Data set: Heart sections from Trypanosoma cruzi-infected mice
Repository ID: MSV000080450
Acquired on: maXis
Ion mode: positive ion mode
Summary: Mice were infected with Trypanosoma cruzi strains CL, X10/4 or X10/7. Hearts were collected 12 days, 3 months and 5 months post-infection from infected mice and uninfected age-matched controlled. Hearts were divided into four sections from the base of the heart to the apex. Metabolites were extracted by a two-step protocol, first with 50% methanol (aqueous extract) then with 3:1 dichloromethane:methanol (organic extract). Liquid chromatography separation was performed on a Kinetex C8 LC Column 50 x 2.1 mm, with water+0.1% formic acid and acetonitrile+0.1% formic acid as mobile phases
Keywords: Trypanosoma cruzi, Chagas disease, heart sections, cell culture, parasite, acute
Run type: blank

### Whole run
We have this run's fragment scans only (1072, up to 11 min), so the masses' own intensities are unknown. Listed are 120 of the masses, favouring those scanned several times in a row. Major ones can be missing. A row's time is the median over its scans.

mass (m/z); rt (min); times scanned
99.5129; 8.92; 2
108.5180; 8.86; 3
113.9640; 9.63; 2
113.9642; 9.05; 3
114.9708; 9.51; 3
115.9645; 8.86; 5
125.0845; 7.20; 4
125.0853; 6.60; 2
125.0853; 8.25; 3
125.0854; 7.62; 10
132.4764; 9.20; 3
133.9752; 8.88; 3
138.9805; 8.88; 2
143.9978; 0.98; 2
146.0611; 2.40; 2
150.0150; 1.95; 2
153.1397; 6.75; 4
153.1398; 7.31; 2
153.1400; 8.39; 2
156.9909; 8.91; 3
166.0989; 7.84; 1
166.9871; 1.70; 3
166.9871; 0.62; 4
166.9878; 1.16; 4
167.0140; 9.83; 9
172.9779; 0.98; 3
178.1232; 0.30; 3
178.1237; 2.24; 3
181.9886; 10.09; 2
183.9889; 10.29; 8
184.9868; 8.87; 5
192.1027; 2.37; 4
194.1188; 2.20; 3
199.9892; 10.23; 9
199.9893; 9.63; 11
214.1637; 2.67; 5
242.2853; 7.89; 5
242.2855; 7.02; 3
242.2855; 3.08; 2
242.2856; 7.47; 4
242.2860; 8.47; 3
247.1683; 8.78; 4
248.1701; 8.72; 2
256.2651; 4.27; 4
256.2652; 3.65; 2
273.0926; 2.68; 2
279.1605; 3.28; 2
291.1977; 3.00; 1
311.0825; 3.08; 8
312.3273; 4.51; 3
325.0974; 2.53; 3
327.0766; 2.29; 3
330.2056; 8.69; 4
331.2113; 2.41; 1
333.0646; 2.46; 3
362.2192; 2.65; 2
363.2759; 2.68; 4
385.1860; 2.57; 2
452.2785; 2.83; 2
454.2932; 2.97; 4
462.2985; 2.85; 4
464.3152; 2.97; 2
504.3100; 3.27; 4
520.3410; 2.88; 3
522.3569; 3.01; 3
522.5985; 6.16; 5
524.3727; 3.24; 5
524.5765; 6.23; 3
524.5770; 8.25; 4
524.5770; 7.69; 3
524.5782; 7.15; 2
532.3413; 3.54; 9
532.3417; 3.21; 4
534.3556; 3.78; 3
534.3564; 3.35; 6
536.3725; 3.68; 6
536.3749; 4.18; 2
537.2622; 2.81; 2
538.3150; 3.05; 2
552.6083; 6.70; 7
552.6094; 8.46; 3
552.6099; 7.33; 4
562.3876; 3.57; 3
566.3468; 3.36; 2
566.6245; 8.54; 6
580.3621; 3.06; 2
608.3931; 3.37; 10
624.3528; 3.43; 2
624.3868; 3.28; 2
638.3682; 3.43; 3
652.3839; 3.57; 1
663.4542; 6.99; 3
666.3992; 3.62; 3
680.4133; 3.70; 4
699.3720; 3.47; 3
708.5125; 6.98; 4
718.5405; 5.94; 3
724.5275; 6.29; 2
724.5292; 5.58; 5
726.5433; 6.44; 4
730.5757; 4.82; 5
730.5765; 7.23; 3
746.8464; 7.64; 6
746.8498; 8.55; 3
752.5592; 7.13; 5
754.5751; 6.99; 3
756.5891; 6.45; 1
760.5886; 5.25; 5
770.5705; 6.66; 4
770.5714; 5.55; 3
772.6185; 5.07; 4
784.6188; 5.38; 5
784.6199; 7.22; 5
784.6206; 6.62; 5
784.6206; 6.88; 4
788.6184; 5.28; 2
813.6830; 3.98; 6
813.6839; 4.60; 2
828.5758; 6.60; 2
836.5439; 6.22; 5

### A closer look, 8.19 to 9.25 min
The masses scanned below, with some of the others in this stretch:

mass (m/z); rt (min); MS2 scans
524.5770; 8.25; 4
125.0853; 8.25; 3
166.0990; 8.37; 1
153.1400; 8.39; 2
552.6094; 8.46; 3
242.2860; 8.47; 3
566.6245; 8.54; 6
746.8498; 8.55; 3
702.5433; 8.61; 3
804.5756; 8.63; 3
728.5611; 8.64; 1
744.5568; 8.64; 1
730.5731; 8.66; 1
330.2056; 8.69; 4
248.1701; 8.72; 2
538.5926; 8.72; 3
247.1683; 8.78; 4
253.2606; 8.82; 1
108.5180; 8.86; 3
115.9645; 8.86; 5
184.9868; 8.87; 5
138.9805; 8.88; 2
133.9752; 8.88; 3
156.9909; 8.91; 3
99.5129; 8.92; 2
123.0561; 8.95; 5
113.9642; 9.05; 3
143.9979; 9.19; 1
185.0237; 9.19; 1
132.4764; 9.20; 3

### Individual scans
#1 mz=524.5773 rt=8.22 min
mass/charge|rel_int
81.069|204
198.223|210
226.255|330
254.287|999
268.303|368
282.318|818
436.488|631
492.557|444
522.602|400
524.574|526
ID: Ion formula C35H74NO+; adduct and structure open. (p = 0.95).
Annotated peaks:
- 81.069 C6H9+
- 198.223 C13H28N+
- 226.255 C15H32N+
- 254.287 C17H36N+
- 268.303 C18H38N+
- 282.318 C19H40N+
- 436.488 C30H62N+ (C5H12O lost)
- 492.557 C34H70N+ (CH4O lost)
- 524.574 precursor

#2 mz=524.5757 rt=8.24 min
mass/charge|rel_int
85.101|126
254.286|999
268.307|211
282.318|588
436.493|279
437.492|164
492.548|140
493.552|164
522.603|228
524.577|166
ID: Ion formula C35H74NO+; adduct and structure open. (p = 0.95).
Annotated peaks:
- 85.101 C6H13+
- 254.286 C17H36N+
- 282.318 C19H40N+
- 436.493 C30H62N+ (C5H12O lost)
- 492.548 C34H70N+ (CH4O lost)
- 524.577 precursor

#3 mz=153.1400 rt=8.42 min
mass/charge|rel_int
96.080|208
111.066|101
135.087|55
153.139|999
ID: Ion formula probably C9H17N2+. (p = 0.60).
Annotated peaks:
- 96.080 C6H10N+ (C3H7N lost)
- 153.139 precursor

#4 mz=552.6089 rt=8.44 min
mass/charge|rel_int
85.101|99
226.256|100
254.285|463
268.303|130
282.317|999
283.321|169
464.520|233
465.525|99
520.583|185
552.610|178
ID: Ion formula C37H78NO+; adduct and structure open. (p = 0.96).
Annotated peaks:
- 85.101 C6H13+
- 226.256 C15H32N+
- 254.285 C17H36N+
- 268.303 C18H38N+
- 282.317 C19H40N+
- 464.520 C32H66N+ (C5H12O lost)
- 520.583 C36H74N+ (CH4O lost)
- 552.610 precursor

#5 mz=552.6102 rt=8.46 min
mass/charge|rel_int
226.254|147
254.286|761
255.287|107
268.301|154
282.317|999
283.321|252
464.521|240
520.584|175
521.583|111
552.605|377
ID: Ion formula C37H78NO+; adduct and structure open. (p = 0.96).
Annotated peaks:
- 226.254 C15H32N+
- 254.286 C17H36N+
- 268.301 C18H38N+
- 282.317 C19H40N+
- 464.521 C32H66N+ (C5H12O lost)
- 520.584 C36H74N+ (CH4O lost)
- 552.605 precursor

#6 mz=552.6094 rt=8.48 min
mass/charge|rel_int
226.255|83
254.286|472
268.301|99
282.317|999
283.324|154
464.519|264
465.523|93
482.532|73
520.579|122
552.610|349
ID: Ion formula C37H78NO+; adduct and structure open. (p = 0.96).
Annotated peaks:
- 226.255 C15H32N+
- 254.286 C17H36N+
- 268.301 C18H38N+
- 282.317 C19H40N+
- 464.519 C32H66N+ (C5H12O lost)
- 482.532 C32H68NO+ (C5H10 lost)
- 520.579 C36H74N+ (CH4O lost)
- 552.610 precursor

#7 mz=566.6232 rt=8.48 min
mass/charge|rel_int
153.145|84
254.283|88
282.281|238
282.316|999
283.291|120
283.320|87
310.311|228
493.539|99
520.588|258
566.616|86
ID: Ion formula probably C38H80NO+. (p = 0.60).
Annotated peaks:
- 254.283 C17H36N+
- 282.316 C19H40N+
- 493.539 C34H69O+ (C4H11N lost)
- 520.588 C36H74N+ (C2H6O lost)

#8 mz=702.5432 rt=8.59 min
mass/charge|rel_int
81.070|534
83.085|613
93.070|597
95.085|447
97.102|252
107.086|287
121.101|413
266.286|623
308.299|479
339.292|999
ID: Ion formula C39H77NO7P+; adduct and structure open. (p = 0.99).
Annotated peaks:
- 81.070 C6H9+
- 83.085 C6H11+
- 93.070 C7H9+
- 95.085 C7H11+
- 97.102 C7H13+
- 107.086 C8H11+
- 121.101 C9H13+
- 266.286 C18H36N+
- 308.299 C20H38NO+
- 339.292 C21H39O3+

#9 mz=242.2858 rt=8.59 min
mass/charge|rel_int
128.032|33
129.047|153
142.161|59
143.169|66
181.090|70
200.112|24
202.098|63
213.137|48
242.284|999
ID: Ion formula probably C16H36N+. A better scan would help confirm this.

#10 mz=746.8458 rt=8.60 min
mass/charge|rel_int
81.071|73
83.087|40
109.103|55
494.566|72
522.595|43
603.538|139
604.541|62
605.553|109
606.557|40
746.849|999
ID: Fragments with one fitting formula: 83.087 C6H11+, 81.071 C6H9+.

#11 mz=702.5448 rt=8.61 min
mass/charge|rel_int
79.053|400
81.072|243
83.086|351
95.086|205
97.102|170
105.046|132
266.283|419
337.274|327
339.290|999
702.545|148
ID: Ion formula C39H77NO7P+; adduct and structure open. (p = 0.98).
Annotated peaks:
- 79.053 C6H7+
- 81.072 C6H9+
- 83.086 C6H11+
- 95.086 C7H11+
- 97.102 C7H13+
- 266.283 C18H36N+
- 337.274 C21H37O3+
- 339.290 C21H39O3+
- 702.545 precursor

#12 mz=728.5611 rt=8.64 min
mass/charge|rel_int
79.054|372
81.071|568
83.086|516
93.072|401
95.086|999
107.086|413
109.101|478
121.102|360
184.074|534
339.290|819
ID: Ion formula probably C41H79NO7P+. (p = 0.58).
Annotated peaks:
- 79.054 C6H7+
- 81.071 C6H9+
- 83.086 C6H11+
- 95.086 C7H11+
- 107.086 C8H11+
- 109.101 C8H13+
- 121.102 C9H13+
- 184.074 C5H15NO4P+
- 339.290 C21H39O3+

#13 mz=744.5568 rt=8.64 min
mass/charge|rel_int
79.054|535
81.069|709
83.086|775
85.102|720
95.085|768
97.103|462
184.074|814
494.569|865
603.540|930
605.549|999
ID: Ion formula C41H79NO8P+; adduct and structure open. (p = 1.00).
Annotated peaks:
- 79.054 C6H7+
- 81.069 C6H9+
- 83.086 C6H11+
- 85.102 C6H13+
- 95.085 C7H11+
- 97.103 C7H13+
- 184.074 C5H15NO4P+
- 494.569 C34H72N+
- 603.540 C39H71O4+ (C2H8NO4P lost)

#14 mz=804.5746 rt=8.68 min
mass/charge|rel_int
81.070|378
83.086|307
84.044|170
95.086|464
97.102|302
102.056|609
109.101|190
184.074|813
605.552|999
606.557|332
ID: C43H83NO10P+; most likely C43H82NO10P as [M+H]+. No structure assigned. (p = 0.93).
Annotated peaks:
- 81.070 C6H9+
- 83.086 C6H11+
- 84.044 C4H6NO+
- 95.086 C7H11+
- 97.102 C7H13+
- 102.056 C4H8NO2+
- 109.101 C8H13+
- 184.074 C5H15NO4P+
- 605.552 C39H73O4+ (C4H10NO6P lost)

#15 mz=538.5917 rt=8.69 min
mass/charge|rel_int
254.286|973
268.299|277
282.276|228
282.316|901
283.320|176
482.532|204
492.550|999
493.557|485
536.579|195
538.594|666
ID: Losses from the precursor: C2H6O to 492.550, C4H8 to 482.532. Ranked ion formulas (unconfirmed): C36H76NO+, score 0.79. Top candidate: [M+H]+ of C36H75NO. Under C36H76NO+: peaks explained: 492.550 C34H70N+, 482.532 C32H68NO+, 282.316 C19H40N+, 268.299 C18H38N+, 254.286 C17H36N+.

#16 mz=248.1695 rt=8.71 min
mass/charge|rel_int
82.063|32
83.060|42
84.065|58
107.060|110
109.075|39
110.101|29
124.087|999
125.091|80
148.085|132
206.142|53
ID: Ion formula C12H19N6+; adduct and structure open. The selected precursor is its M+1 isotope peak. (p = 0.96)

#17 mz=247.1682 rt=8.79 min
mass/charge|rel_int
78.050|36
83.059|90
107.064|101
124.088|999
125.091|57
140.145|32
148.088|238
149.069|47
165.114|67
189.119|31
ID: Ion formula probably C12H19N6+. (p = 0.74).
Annotated peaks:
- 83.059 C4H7N2+ (C8H12N4 lost)
- 124.088 C6H10N3+ (C6H9N3 lost)
- 148.088 C8H10N3+ (C4H9N3 lost)
- 165.114 C8H13N4+ (C4H6N2 lost)

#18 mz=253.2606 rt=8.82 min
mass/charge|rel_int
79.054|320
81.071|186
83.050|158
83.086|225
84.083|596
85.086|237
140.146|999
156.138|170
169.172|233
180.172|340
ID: Unknown.

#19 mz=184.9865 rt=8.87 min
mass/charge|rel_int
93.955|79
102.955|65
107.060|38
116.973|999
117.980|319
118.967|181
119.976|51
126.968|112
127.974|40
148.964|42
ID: Reads as inorganic or metal-containing ion. (p = 0.80)

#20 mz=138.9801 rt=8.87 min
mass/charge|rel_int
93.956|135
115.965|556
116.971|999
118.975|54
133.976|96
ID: Reads as inorganic or metal-containing ion. (p = 0.80)

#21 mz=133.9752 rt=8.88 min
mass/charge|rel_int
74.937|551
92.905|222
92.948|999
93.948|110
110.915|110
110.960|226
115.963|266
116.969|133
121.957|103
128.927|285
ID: Reads as inorganic or metal-containing ion. (p = 0.80)

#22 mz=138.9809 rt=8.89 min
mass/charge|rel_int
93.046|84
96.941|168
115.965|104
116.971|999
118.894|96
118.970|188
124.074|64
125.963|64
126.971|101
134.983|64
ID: Reads as inorganic or metal-containing ion. (p = 0.80)

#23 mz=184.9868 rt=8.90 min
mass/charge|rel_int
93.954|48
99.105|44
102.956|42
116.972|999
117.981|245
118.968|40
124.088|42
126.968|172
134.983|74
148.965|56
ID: Reads as inorganic or metal-containing ion. (p = 0.80)

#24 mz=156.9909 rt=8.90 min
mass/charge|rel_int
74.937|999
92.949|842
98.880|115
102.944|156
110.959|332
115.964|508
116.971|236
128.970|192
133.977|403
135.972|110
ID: Reads as inorganic or metal-containing ion. (p = 0.80)

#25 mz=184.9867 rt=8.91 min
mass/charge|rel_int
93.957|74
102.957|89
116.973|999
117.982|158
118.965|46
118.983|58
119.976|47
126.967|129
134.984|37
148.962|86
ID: Reads as inorganic or metal-containing ion. (p = 0.80)

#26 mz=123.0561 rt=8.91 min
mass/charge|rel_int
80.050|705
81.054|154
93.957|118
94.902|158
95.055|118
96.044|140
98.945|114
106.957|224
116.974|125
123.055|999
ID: Ion formula C6H7N2O+; adduct and structure open. A better scan would help confirm this.

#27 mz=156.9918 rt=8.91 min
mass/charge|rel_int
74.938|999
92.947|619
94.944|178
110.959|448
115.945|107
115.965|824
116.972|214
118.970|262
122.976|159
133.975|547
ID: Reads as inorganic or metal-containing ion. (p = 0.80)

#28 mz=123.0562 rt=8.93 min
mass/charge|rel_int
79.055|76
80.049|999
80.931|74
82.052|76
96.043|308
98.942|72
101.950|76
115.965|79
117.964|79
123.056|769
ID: C6H7N2O+; most likely C6H6N2O as [M+H]+. No structure assigned. A better scan would help confirm this. (p = 0.89).
Annotated peaks:
- 80.049 C5H6N+ (HNCO lost)
- 96.043 C5H6NO+ (HCN lost)
- 123.056 precursor

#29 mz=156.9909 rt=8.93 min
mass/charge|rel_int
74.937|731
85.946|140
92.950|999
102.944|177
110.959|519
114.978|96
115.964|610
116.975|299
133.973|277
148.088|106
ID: Reads as inorganic or metal-containing ion. (p = 0.80)

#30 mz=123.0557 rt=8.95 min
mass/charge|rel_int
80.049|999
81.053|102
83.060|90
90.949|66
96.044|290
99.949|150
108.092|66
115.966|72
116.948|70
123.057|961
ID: Likely Nicotinamide, NC(=O)c1cccnc1 (C6H6N2O, [M+H]+). A better scan would help confirm this. (p = 0.89).
Annotated peaks:
- 80.049 C5H6N+ (HNCO lost)
- 96.044 C5H6NO+ (HCN lost)
- 123.057 precursor
Structure candidates for C6H6N2O [M+H]+, most likely first:
- Nicotinamide, NC(=O)c1cccnc1 0.89
- other 0.11

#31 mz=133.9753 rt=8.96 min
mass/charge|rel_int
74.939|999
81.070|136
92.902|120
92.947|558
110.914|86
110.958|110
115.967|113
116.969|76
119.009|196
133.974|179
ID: Reads as inorganic or metal-containing ion. (p = 0.80)

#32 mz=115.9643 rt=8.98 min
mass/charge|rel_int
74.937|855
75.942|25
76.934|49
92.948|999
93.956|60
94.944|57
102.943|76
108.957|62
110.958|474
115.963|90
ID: Reads as inorganic or metal-containing ion. (p = 0.80)

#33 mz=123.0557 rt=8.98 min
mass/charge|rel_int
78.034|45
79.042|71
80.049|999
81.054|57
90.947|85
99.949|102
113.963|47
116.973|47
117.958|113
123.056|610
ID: Likely Nicotinamide, NC(=O)c1cccnc1 (C6H6N2O, [M+H]+). A better scan would help confirm this. (p = 0.88).
Annotated peaks:
- 78.034 C5H4N+ (CH3NO lost)
- 80.049 C5H6N+ (HNCO lost)
- 123.056 precursor
Structure candidates for C6H6N2O [M+H]+, most likely first:
- Nicotinamide, NC(=O)c1cccnc1 0.88
- other 0.12

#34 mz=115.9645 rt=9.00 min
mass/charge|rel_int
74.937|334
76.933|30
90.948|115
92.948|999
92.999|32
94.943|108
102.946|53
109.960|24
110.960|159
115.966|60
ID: Reads as inorganic or metal-containing ion. (p = 0.80)

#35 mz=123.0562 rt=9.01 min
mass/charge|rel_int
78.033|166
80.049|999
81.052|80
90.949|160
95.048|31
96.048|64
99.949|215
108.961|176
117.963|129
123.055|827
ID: Likely Nicotinamide, NC(=O)c1cccnc1 (C6H6N2O, [M+H]+). A better scan would help confirm this. (p = 0.85).
Annotated peaks:
- 78.033 C5H4N+ (CH3NO lost)
- 80.049 C5H6N+ (HNCO lost)
- 123.055 precursor
Structure candidates for C6H6N2O [M+H]+, most likely first:
- Nicotinamide, NC(=O)c1cccnc1 0.85
- other 0.15

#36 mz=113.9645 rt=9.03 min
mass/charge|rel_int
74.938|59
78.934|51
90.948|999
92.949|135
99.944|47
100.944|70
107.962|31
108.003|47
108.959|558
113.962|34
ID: Likely iron adduct ion: FeC2H4NO+. (p = 0.96)

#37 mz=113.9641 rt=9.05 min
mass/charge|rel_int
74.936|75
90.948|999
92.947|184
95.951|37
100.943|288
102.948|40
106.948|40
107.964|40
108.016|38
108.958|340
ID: Likely iron adduct ion: FeC2H4NO+. (p = 0.96)

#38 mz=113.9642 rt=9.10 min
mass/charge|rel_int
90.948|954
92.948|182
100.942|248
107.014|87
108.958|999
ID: Reads as inorganic or metal-containing ion. (p = 0.80)

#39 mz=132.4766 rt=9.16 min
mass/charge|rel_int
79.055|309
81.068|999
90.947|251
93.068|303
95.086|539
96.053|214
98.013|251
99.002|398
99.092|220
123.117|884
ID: No annotation.

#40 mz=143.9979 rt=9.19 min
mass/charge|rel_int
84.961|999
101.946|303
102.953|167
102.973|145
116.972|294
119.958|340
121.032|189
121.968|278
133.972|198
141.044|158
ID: Reads as inorganic or metal-containing ion. A better scan would help confirm this. (p = 0.69)

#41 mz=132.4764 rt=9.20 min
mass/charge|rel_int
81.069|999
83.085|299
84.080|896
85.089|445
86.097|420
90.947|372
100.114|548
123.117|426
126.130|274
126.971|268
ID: Unassigned.

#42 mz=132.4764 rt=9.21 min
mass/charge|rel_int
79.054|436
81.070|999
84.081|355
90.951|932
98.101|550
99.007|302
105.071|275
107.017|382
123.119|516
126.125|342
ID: Unassigned.

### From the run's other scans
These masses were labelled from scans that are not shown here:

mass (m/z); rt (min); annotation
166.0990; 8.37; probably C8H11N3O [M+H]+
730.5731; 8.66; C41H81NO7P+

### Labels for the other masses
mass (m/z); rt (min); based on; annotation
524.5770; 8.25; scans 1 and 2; C35H74NO+
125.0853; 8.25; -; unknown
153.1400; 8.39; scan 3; tentatively C9H17N2+
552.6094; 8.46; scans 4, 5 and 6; C37H78NO+
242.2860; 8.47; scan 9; tentatively C16H36N+
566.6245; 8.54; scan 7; tentatively C38H80NO+
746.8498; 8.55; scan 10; unknown
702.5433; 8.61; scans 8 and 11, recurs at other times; C39H77NO7P+ (perhaps background, or a peak's tail)
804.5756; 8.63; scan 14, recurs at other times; probably C43H82NO10P [M+H]+ (perhaps background, or a peak's tail)
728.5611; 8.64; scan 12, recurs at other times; tentatively C41H79NO7P+ (perhaps background, or a peak's tail)
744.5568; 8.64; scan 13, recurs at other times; C41H79NO8P+ (perhaps background, or a peak's tail)
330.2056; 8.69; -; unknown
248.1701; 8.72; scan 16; perhaps an isotope peak of C12H19N6+
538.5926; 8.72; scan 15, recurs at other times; unknown (perhaps background, or a peak's tail)
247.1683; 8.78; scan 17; tentatively C12H19N6+
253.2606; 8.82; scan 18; unknown
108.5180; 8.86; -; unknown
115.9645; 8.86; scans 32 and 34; probably an inorganic or metal-containing ion
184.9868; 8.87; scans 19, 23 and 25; probably an inorganic or metal-containing ion
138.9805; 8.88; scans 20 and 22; probably an inorganic or metal-containing ion
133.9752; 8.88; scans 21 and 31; probably an inorganic or metal-containing ion
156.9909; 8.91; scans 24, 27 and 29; probably an inorganic or metal-containing ion
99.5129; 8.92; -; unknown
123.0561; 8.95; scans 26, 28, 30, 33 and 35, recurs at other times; likely Nicotinamide, C6H6N2O [M+H]+ (perhaps background, or a peak's tail)
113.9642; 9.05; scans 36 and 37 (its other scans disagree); probably an iron adduct ion
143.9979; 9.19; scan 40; probably an inorganic or metal-containing ion
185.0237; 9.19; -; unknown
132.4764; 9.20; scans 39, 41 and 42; unknown